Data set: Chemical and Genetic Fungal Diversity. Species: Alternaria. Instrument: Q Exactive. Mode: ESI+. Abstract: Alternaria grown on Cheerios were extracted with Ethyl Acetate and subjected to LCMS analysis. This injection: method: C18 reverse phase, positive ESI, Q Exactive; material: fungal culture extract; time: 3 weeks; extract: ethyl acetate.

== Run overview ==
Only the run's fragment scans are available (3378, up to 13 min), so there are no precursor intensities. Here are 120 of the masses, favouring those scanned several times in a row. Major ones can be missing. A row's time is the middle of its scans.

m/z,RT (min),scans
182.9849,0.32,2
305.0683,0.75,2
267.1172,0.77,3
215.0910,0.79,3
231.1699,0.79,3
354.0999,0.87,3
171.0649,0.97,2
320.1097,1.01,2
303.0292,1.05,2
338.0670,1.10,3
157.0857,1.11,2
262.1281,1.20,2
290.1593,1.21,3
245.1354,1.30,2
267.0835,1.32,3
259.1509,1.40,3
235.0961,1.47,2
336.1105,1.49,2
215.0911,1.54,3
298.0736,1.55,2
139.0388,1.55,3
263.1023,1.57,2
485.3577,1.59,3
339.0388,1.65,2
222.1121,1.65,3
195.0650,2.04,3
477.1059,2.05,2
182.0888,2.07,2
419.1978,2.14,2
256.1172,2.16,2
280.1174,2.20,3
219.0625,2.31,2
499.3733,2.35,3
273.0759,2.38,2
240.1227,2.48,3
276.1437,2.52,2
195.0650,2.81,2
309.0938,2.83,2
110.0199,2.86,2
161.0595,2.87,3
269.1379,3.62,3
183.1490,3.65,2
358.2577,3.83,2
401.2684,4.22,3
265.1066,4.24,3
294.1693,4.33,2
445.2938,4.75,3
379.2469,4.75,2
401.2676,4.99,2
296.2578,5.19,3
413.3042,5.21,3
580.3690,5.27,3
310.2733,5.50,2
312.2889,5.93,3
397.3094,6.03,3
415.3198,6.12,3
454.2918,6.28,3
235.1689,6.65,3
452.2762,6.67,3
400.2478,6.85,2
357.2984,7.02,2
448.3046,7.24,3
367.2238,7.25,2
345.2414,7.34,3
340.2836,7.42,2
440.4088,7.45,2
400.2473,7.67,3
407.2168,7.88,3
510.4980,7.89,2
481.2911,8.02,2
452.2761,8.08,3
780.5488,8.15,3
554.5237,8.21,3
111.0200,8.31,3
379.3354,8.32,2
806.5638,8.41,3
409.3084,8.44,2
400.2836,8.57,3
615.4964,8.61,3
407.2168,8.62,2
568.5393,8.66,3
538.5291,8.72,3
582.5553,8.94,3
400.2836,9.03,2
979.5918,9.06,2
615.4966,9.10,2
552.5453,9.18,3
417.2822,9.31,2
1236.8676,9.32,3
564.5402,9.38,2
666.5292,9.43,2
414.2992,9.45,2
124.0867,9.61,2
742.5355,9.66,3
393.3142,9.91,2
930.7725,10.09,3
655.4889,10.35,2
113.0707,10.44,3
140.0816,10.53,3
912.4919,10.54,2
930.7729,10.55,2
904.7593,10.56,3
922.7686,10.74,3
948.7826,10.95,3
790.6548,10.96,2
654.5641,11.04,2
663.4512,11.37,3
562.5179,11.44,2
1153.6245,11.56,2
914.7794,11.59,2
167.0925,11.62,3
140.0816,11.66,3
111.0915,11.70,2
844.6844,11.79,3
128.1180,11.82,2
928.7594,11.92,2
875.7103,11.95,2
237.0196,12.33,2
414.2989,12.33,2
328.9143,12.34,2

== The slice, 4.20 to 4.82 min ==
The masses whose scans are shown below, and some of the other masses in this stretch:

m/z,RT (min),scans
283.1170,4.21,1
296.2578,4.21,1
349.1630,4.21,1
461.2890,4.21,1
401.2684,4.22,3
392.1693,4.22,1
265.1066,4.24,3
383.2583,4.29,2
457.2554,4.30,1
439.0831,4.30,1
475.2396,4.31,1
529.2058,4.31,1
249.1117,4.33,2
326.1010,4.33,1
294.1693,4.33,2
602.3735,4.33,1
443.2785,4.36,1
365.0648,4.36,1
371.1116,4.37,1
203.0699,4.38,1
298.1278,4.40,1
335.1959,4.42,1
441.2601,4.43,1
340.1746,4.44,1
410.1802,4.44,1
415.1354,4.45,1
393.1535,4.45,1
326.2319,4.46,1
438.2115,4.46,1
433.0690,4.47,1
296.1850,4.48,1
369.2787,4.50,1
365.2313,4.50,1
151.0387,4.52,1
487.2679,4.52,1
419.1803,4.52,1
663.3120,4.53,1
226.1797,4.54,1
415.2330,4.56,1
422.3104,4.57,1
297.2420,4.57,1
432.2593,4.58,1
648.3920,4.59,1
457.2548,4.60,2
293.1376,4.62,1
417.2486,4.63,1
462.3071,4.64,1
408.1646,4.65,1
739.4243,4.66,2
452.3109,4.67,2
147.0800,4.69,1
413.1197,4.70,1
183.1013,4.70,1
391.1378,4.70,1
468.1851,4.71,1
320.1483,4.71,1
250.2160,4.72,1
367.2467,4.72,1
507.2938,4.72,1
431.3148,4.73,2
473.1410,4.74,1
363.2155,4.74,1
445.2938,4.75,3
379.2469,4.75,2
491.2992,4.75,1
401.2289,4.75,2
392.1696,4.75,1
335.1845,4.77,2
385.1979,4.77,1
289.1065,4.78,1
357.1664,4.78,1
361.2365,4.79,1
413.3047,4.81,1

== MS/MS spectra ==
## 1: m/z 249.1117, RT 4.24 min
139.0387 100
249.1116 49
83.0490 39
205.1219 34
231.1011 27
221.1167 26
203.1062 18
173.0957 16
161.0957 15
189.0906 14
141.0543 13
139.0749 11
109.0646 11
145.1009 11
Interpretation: Composition C14H17O4+; not identified further.
Fragment ions: 83.0490 = C5H7O+; 109.0646 = C7H9O+; 139.0387 = C7H7O3+; 139.0749 = C8H11O2+; 141.0543 = C7H9O3+; 145.1009 = C11H13+; 161.0957 = C11H13O+ loss of C3H4O3; 173.0957 = C12H13O+ loss of C2H4O3; 189.0906 = C12H13O2+ loss of C2H4O2; 203.1062 = C13H15O2+ loss of CH2O2; 205.1219 = C13H17O2+ loss of CO2; 221.1167 = C13H17O3+ loss of CO; 231.1011 = C14H15O3+ loss of H2O; 249.1116 = C14H17O4+ (precursor)

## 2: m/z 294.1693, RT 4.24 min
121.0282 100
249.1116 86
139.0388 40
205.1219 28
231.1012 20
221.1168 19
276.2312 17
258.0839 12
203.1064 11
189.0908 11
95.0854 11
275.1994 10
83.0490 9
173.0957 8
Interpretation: Composition C16H24NO4+; not identified further.
Fragment ions: 83.0490 = C5H7O+; 95.0854 = C7H11+; 121.0282 = C7H5O2+; 139.0388 = C7H7O3+; 173.0957 = C12H13O+; 189.0908 = C12H13O2+; 203.1064 = C13H15O2+ loss of C3H9NO2; 205.1219 = C13H17O2+ loss of C3H7NO2; 221.1168 = C13H17O3+ loss of C3H7NO; 231.1012 = C14H15O3+; 249.1116 = C14H17O4+ loss of C2H7N

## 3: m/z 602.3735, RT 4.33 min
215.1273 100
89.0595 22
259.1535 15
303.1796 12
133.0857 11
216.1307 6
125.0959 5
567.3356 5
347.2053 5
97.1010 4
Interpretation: Likely formula C27H52O13 ([M+NH4]+, ion C27H56NO13+).
Possible structures for C27H52O13 [M+NH4]+ (probability): O=C(O)CCCCCCCC(=O)OCCOCCOCCOCCOCCOCCOCCOCCOCCO (in silico) 15%; O=C(CCCCCCCC(=O)OCCOCCOCCOCCOCCO)OCCOCCOCCOCCO (in silico) 7%; something else 78%
Fragment ions: 89.0595 = C4H9O2+; 97.1010 = C7H13+; 125.0959 = C8H13O+; 133.0857 = C6H13O3+; 215.1273 = C11H19O4+; 259.1535 = C13H23O5+; 303.1796 = C15H27O6+; 567.3356 = C27H51O12+ loss of H2O + NH3

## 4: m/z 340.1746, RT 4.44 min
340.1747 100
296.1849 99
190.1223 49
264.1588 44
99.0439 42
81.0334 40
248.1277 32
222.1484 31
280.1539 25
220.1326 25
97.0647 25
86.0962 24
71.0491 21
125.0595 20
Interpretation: Composition C17H26NO6+; not identified further.
Fragment ions: 71.0491 = C4H7O+; 81.0334 = C5H5O+; 86.0962 = C5H12N+; 97.0647 = C6H9O+; 99.0439 = C5H7O2+; 125.0595 = C7H9O2+; 190.1223 = C12H16NO+; 220.1326 = C13H18NO2+; 222.1484 = C13H20NO2+; 248.1277 = C14H18NO3+ loss of C3H8O3; 264.1588 = C15H22NO3+ loss of C2H4O3; 280.1539 = C15H22NO4+ loss of C2H4O2; 296.1849 = C16H26NO4+ loss of CO2; 340.1747 = C17H26NO6+ (precursor)

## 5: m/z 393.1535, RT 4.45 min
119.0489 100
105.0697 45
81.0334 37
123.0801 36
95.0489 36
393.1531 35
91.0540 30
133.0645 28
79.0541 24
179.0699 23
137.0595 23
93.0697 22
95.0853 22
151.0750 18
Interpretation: By mass alone: 123.0801 C8H11O+, 105.0697 C8H9+, 95.0853 C7H11+, 95.0489 C6H7O+, 93.0697 C7H9+, 91.0540 C7H7+, 81.0334 C5H5O+, 79.0541 C6H7+. Possible markers: 91.0540 (benzyl or tropylium).

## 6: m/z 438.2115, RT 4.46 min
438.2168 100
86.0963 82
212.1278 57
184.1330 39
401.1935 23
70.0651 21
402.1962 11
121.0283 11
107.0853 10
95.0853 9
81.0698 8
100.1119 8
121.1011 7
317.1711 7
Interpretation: Best ion formula, uncertain: C22H32NO8+. This spectrum alone may not be enough to confirm it.
Fragment ions: 81.0698 = C6H9+; 95.0853 = C7H11+; 107.0853 = C8H11+; 121.0283 = C7H5O2+; 184.1330 = C10H18NO2+; 212.1278 = C11H18NO3+

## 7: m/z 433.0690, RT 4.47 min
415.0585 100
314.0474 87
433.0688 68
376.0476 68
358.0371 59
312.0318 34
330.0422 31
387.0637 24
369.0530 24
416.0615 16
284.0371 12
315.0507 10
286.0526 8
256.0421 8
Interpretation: Likely iron adduct ion: FeC18H21N2O7+.

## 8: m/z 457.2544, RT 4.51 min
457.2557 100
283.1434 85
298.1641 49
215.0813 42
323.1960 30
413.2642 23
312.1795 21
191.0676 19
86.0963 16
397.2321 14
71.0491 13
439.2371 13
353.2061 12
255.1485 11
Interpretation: Neutral losses: CO2 to 413.2642. By mass alone: 86.0963 C5H12N+, 71.0491 C4H7O+. Possible markers: 86.0963 (leucine or isoleucine immonium).

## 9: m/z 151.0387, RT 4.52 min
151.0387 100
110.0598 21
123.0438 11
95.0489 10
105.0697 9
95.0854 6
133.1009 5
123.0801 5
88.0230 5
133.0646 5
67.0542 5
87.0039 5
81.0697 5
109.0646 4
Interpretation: Composition C8H7O3+; not identified further. This scan alone may not settle the call.

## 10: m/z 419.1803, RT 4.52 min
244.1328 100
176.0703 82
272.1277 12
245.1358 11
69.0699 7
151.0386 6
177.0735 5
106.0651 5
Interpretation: Likely formula C21H26N2O7 ([M+H]+, ion C21H27N2O7+). Likely class: Carboxylic acids and derivatives.
Fragment ions: 69.0699 = C5H9+; 106.0651 = C7H8N+; 151.0386 = C8H7O3+; 176.0703 = C10H10NO2+; 244.1328 = C15H18NO2+; 272.1277 = C16H18NO3+

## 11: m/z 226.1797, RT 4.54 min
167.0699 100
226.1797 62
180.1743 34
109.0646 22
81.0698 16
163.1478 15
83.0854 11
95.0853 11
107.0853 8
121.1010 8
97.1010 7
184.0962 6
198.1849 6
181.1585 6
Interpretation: Composition C13H24NO2+; not identified further.
Fragment ions: 81.0698 = C6H9+; 83.0854 = C6H11+; 95.0853 = C7H11+; 97.1010 = C7H13+; 107.0853 = C8H11+; 109.0646 = C7H9O+; 163.1478 = C12H19+ loss of CH5NO2; 180.1743 = C12H22N+ loss of CH2O2; 181.1585 = C12H21O+ loss of CH3NO; 198.1849 = C12H24NO+ loss of CO; 226.1797 = C13H24NO2+ (precursor)

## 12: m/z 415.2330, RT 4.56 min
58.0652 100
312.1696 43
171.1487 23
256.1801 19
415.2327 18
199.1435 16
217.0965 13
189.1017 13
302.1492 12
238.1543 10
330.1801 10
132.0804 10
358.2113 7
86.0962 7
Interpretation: Level 2: Tentoxin | C22H30N4O4 | [M+H]+ | CC(C)CC1NC(=O)C(C)N(C)C(=O)CNC(=O)C(=Cc2ccccc2)N(C)C1=O Regioisomers cannot be ruled out by MS2.
Fragment ions: 58.0652 = C3H8N+; 86.0962 = C5H12N+; 132.0804 = C9H10N+; 171.1487 = C9H19N2O+; 189.1017 = C11H13N2O+; 199.1435 = C10H19N2O2+; 217.0965 = C12H13N2O2+; 238.1543 = C12H20N3O2+; 256.1801 = C16H22N3+; 302.1492 = C16H20N3O3+; 312.1696 = C18H22N3O2+; 330.1801 = C18H24N3O3+ loss of C4H7NO; 358.2113 = C20H28N3O3+ loss of C2H3NO; 415.2327 = C22H31N4O4+ (precursor)

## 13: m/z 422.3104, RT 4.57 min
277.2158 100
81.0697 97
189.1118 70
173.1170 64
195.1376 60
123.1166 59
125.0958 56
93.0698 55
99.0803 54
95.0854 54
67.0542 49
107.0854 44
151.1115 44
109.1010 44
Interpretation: Likely the lipid MG 18:1;O3 (C21H40O7, [M+NH4]+).
Fragment ions: 67.0542 = C5H7+; 81.0697 = C6H9+; 93.0698 = C7H9+; 95.0854 = C7H11+; 99.0803 = C6H11O+; 107.0854 = C8H11+; 109.1010 = C8H13+; 123.1166 = C9H15+; 125.0958 = C8H13O+; 151.1115 = C10H15O+; 173.1170 = C9H17O3+; 189.1118 = C9H17O4+; 195.1376 = C12H19O2+; 277.2158 = C18H29O2+

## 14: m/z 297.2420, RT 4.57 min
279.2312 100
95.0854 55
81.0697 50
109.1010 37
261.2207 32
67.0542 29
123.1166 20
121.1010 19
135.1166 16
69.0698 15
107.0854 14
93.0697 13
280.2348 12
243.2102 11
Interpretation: Tentatively the lipid FA 18:1;O2 (C18H34O4, [M+H-H2O]+).
Fragment ions: 67.0542 = C5H7+; 69.0698 = C5H9+; 81.0697 = C6H9+; 93.0697 = C7H9+; 95.0854 = C7H11+; 107.0854 = C8H11+; 109.1010 = C8H13+; 123.1166 = C9H15+; 135.1166 = C10H15+; 243.2102 = C18H27+ loss of 3 H2O; 261.2207 = C18H29O+ loss of 2 H2O; 279.2312 = C18H31O2+ loss of H2O

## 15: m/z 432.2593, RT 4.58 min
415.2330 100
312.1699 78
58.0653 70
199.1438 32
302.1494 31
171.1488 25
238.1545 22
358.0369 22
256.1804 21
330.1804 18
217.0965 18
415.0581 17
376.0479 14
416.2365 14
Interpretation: Elutes with scan 12, and together they fit one molecule, C22H30N4O4, as [M+H]+ there and [M+NH4]+ here. [M+NH4]+ of C22H30N4O4; a weak lead is Tentoxin, CC(C)CC1NC(=O)C(C)N(C)C(=O)CNC(=O)C(=Cc2ccccc2)N(C)C1=O or something close to it.
Fragment ions: 58.0653 = C3H8N+; 171.1488 = C9H19N2O+; 199.1438 = C10H19N2O2+; 217.0965 = C12H13N2O2+; 238.1545 = C12H20N3O2+; 256.1804 = C16H22N3+; 302.1494 = C16H20N3O3+; 312.1699 = C18H22N3O2+; 330.1804 = C18H24N3O3+; 415.2330 = C22H31N4O4+ loss of NH3

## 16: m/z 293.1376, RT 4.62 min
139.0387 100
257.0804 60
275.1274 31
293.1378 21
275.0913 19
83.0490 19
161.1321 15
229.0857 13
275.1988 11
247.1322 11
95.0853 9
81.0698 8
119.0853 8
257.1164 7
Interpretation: Composition C16H21O5+; not identified further.
Fragment ions: 81.0698 = C6H9+; 83.0490 = C5H7O+; 95.0853 = C7H11+; 119.0853 = C9H11+; 139.0387 = C7H7O3+; 161.1321 = C12H17+; 229.0857 = C14H13O3+; 247.1322 = C15H19O3+ loss of CH2O2; 257.1164 = C16H17O3+ loss of 2 H2O; 275.1274 = C16H19O4+ loss of H2O; 293.1378 = C16H21O5+ (precursor)

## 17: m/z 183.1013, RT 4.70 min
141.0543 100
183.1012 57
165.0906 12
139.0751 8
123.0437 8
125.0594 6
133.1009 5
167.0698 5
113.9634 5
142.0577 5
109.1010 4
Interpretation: Level 3: related to the [M+H]+ ion of 2-Methyl-5-(prop-1-en-2-yl)cyclohex-3-enone, C=C(C)C1C=CC(C)C(=O)C1, with +O2 (+31.9898 Da). So [M+H]+ of C10H14O3. Treat the relationship as a lead only.
Fragment ions: 109.1010 = C8H13+ loss of C2H2O3; 123.0437 = C7H7O2+ loss of C3H8O; 125.0594 = C7H9O2+ loss of C3H6O; 139.0751 = C8H11O2+ loss of C2H4O; 141.0543 = C7H9O3+ loss of C3H6; 165.0906 = C10H13O2+ loss of H2O; 183.1012 = C10H15O3+ (precursor)

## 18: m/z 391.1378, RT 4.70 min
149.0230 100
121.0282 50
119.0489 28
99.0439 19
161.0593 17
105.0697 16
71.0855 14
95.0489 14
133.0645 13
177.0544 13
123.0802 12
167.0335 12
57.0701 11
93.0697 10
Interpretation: Composition C20H23O8+; not identified further.
Fragment ions: 57.0701 = C4H9+; 71.0855 = C5H11+; 93.0697 = C7H9+; 95.0489 = C6H7O+; 99.0439 = C5H7O2+; 105.0697 = C8H9+; 119.0489 = C8H7O+; 121.0282 = C7H5O2+; 123.0802 = C8H11O+; 133.0645 = C9H9O+; 149.0230 = C8H5O3+; 161.0593 = C10H9O2+; 167.0335 = C8H7O4+; 177.0544 = C10H9O3+

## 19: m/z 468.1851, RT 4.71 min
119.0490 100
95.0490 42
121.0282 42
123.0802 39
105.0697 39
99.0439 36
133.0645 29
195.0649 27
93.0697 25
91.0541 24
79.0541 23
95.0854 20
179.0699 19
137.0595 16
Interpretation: Likely formula C22H26O10 ([M+NH4]+, ion C22H30NO10+).
Fragment ions: 79.0541 = C6H7+; 91.0541 = C7H7+; 93.0697 = C7H9+; 95.0490 = C6H7O+; 95.0854 = C7H11+; 99.0439 = C5H7O2+; 105.0697 = C8H9+; 119.0490 = C8H7O+; 121.0282 = C7H5O2+; 123.0802 = C8H11O+; 133.0645 = C9H9O+; 137.0595 = C8H9O2+; 179.0699 = C10H11O3+; 195.0649 = C10H11O4+

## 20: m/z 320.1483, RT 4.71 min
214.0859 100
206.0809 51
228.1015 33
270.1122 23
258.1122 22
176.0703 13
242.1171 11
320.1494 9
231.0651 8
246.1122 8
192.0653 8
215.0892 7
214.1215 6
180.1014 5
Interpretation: Best ion formula, uncertain: C17H22NO5+.
Fragment ions: 176.0703 = C10H10NO2+; 180.1014 = C10H14NO2+; 192.0653 = C10H10NO3+; 206.0809 = C11H12NO3+; 214.0859 = C13H12NO2+; 214.1215 = C14H16NO+; 228.1015 = C14H14NO2+ loss of C3H8O3; 231.0651 = C13H11O4+ loss of C4H11NO; 242.1171 = C15H16NO2+ loss of C2H6O3; 246.1122 = C14H16NO3+ loss of C3H6O2; 258.1122 = C15H16NO3+ loss of C2H6O2; 270.1122 = C16H16NO3+; 320.1494 = C17H22NO5+ (precursor)

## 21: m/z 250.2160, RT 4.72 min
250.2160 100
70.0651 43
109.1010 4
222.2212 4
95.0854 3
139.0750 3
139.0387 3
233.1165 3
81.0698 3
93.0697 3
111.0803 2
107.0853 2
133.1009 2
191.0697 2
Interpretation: Formula candidates: C16H28NO+ 0.64. If right, neutral C16H27NO, [M+H]+. Assuming C16H28NO+: assigned product ions: 222.2212 C15H28N+, 133.1009 C10H13+, 111.0803 C7H11O+, 109.1010 C8H13+, 107.0853 C8H11+, 95.0854 C7H11+, 93.0697 C7H9+, 81.0698 C6H9+, 70.0651 C4H8N+.

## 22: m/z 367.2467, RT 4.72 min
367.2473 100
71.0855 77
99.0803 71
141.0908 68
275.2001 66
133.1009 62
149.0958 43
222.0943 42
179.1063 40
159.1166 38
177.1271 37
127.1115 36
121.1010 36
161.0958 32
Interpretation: Composition C21H35O5+; not identified further.
Fragment ions: 71.0855 = C5H11+; 99.0803 = C6H11O+; 127.1115 = C8H15O+; 133.1009 = C10H13+; 141.0908 = C8H13O2+; 149.0958 = C10H13O+; 159.1166 = C12H15+; 161.0958 = C11H13O+; 177.1271 = C12H17O+; 179.1063 = C11H15O2+; 275.2001 = C18H27O2+ loss of C3H8O3; 367.2473 = C21H35O5+ (precursor)

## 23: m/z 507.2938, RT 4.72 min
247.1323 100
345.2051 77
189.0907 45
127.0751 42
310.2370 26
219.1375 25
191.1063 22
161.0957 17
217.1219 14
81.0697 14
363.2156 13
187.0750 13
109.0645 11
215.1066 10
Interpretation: Composition C28H43O8+; not identified further.
Fragment ions: 81.0697 = C6H9+; 109.0645 = C7H9O+; 127.0751 = C7H11O2+; 161.0957 = C11H13O+; 187.0750 = C12H11O2+; 189.0907 = C12H13O2+; 191.1063 = C12H15O2+; 215.1066 = C14H15O2+; 217.1219 = C14H17O2+; 219.1375 = C14H19O2+; 247.1323 = C15H19O3+; 345.2051 = C21H29O4+; 363.2156 = C21H31O5+

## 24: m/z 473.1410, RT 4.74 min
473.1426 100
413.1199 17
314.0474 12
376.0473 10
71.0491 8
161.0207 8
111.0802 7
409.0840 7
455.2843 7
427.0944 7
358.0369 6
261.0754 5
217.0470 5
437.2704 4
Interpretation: Appears at about the same time as scan 19, and together they fit one molecule, C22H26O10, as [M+NH4]+ there and [M+Na]+ here. From this scan alone: Neutral losses: C2H4O2 to 413.1199. By mass alone: 111.0802 C7H11O+, 71.0491 C4H7O+.

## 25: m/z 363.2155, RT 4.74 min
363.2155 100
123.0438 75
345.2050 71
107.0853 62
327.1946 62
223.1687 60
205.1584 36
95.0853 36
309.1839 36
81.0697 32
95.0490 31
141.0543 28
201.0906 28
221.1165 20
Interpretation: Composition C21H31O5+; not identified further. Likely class: Prenol lipids.
Fragment ions: 81.0697 = C6H9+; 95.0490 = C6H7O+; 95.0853 = C7H11+; 107.0853 = C8H11+; 123.0438 = C7H7O2+; 141.0543 = C7H9O3+; 201.0906 = C13H13O2+; 205.1584 = C14H21O+; 221.1165 = C13H17O3+; 223.1687 = C14H23O2+; 309.1839 = C21H25O2+ loss of 3 H2O; 327.1946 = C21H27O3+ loss of 2 H2O; 345.2050 = C21H29O4+ loss of H2O; 363.2155 = C21H31O5+ (precursor)

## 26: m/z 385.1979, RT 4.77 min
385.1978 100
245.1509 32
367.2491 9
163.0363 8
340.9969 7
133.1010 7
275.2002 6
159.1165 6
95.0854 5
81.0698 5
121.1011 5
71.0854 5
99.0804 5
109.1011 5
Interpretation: Likely formula C21H30O5 ([M+Na]+, ion C21H30NaO5+).
Fragment ions: 71.0854 = C5H11+; 81.0698 = C6H9+; 95.0854 = C7H11+; 99.0804 = C6H11O+; 109.1011 = C8H13+; 133.1010 = C10H13+; 159.1165 = C12H15+; 163.0363 = C7H8NaO3+; 245.1509 = C14H22NaO2+; 275.2002 = C18H27O2+; 385.1978 = C21H30NaO5+ (precursor)

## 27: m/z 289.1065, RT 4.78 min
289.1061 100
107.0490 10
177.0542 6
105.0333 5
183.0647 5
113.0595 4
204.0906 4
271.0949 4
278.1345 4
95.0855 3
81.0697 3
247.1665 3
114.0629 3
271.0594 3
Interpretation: Composition C16H17O5+; not identified further.
Possible structures for C16H16O5 [M+H]+ (probability): Asebogenin, COc1cc(O)c(C(=O)CCc2ccc(O)cc2)c(O)c1 15%; 2-hydroxy-5-[2-[(2-hydroxyphenyl)methoxy]ethyl]benzoic acid, O=C(O)c1cc(CCOCc2ccccc2O)ccc1O 5%; COc1cc(O)cc(O)c1C(=O)CCc1ccc(O)cc1 4%; COc1cc(O)c(C(=O)Cc2ccc(O)cc2)c(OC)c1 3%; something else 73%
Fragment ions: 81.0697 = C6H9+; 95.0855 = C7H11+; 105.0333 = C7H5O+; 107.0490 = C7H7O+; 113.0595 = C6H9O2+; 177.0542 = C10H9O3+; 183.0647 = C9H11O4+; 289.1061 = C16H17O5+ (precursor)

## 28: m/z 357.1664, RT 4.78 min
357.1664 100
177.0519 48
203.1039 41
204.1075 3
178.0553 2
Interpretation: Likely formula C19H26O5 ([M+Na]+, ion C19H26NaO5+).
Fragment ions: 177.0519 = C8H10NaO3+; 203.1039 = C11H16NaO2+; 357.1664 = C19H26NaO5+ (precursor)

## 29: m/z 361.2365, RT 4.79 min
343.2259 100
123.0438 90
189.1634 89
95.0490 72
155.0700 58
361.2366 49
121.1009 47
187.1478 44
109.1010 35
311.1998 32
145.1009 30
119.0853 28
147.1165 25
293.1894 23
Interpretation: Composition C22H33O4+; not identified further. Possibly formed in the source.
Fragment ions: 95.0490 = C6H7O+; 109.1010 = C8H13+; 119.0853 = C9H11+; 123.0438 = C7H7O2+; 145.1009 = C11H13+; 147.1165 = C11H15+; 155.0700 = C8H11O3+; 187.1478 = C14H19+; 189.1634 = C14H21+; 293.1894 = C21H25O+; 311.1998 = C21H27O2+; 343.2259 = C22H31O3+ loss of H2O; 361.2366 = C22H33O4+ (precursor)

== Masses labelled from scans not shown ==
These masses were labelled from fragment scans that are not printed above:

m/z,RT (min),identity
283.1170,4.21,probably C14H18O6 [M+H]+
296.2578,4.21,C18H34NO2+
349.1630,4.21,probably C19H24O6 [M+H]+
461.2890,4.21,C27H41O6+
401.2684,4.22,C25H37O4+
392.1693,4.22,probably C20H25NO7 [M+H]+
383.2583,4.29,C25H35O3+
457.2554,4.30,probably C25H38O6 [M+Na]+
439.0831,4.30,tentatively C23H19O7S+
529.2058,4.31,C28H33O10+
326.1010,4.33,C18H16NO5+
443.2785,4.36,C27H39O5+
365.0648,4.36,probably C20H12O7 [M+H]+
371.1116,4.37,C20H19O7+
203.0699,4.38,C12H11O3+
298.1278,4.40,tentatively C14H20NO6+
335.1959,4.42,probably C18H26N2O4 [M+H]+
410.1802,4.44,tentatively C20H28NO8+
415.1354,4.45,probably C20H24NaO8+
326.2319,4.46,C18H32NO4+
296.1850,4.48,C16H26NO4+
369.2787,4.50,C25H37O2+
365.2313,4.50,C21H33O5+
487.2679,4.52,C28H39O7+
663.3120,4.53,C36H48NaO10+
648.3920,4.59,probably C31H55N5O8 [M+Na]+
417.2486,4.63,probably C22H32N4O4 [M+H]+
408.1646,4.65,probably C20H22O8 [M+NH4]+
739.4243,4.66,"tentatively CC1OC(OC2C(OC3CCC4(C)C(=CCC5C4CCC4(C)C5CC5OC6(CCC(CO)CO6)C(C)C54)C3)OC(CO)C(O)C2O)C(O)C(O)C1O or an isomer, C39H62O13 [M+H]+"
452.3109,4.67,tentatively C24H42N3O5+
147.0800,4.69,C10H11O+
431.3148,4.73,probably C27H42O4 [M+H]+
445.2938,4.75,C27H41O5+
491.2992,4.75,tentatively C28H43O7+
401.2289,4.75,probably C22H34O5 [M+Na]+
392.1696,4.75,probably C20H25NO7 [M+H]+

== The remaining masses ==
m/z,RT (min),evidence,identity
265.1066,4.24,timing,probably [M+H-H2O]+ of the molecule that gives 283.1170 (C14H18O6)
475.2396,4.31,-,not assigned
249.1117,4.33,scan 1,C14H17O4+
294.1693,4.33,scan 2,C16H24NO4+
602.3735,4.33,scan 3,probably C27H52O13 [M+NH4]+
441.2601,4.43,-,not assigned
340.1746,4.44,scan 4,C17H26NO6+
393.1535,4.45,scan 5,not assigned
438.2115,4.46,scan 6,tentatively C22H32NO8+
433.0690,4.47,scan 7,probably an iron adduct ion
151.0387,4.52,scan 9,probably C8H7O3+
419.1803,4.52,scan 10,probably C21H26N2O7 [M+H]+
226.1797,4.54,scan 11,C13H24NO2+
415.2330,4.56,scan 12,"putatively Tentoxin or an isomer, C22H30N4O4 [M+H]+"
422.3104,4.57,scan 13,"likely MG 18:1;O3, C21H40O7 [M+NH4]+"
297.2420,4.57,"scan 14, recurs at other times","tentatively FA 18:1;O2, C18H34O4 [M+H-H2O]+ (perhaps background, or a peak's tail)"
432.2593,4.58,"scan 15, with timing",probably [M+NH4]+ of the molecule that gives 415.2330 (putatively Tentoxin or an isomer)
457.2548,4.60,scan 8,not assigned
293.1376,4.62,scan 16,C16H21O5+
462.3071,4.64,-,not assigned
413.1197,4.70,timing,probably [M+Na]+ of the molecule that gives 408.1646 (C20H22O8)
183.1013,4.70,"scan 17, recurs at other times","probably C10H14O3 [M+H]+ (perhaps background, or a peak's tail)"
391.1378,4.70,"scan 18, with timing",probably [M+H]+ of the molecule that gives 408.1646 (C20H22O8)
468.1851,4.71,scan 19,probably C22H26O10 [M+NH4]+
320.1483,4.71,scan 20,tentatively C17H22NO5+
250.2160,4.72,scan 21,not assigned
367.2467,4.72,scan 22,C21H35O5+
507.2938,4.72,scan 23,C28H43O8+
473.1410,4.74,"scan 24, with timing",probably [M+Na]+ of the molecule that gives 468.1851 (C22H26O10)
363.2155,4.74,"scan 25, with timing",probably [M+H]+ of the molecule that gives 385.1979 (C21H30O5)
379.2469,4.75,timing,probably [M+H]+ of the molecule that gives 401.2289 (C22H34O5)
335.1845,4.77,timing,probably [M+H]+ of the molecule that gives 357.1664 (C19H26O5)
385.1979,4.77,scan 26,probably C21H30O5 [M+Na]+
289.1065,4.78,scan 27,C16H17O5+
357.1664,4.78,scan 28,probably C19H26O5 [M+Na]+
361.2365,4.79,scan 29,C22H33O4+
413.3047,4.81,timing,probably [M+H-H2O]+ of the molecule that gives 431.3148 (C27H42O4)

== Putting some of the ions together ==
- At 4.21 min, 2 masses probably come from one molecule, C14H18O6: 283.1170 [M+H]+ and 265.1066 [M+H-H2O]+.
- At 4.56 min, 2 masses probably come from one molecule, putatively Tentoxin or an isomer (C22H30N4O4): 415.2330 [M+H]+ and 432.2593 [M+NH4]+.
- At 4.65 min, 3 masses probably come from one molecule, C20H22O8: 408.1646 [M+NH4]+, 391.1378 [M+H]+ and 413.1197 [M+Na]+.
- At 4.71 min, 2 masses probably come from one molecule, C22H26O10: 468.1851 [M+NH4]+ and 473.1410 [M+Na]+.
- At 4.73 min, 2 masses probably come from one molecule, C27H42O4: 431.3148 [M+H]+ and 413.3047 [M+H-H2O]+.
- At 4.75 min, 2 masses probably come from one molecule, C22H34O5: 401.2289 [M+Na]+ and 379.2469 [M+H]+.
- At 4.77 min, 2 masses probably come from one molecule, C21H30O5: 385.1979 [M+Na]+ and 363.2155 [M+H]+.
- At 4.78 min, 2 masses probably come from one molecule, C19H26O5: 357.1664 [M+Na]+ and 335.1845 [M+H]+.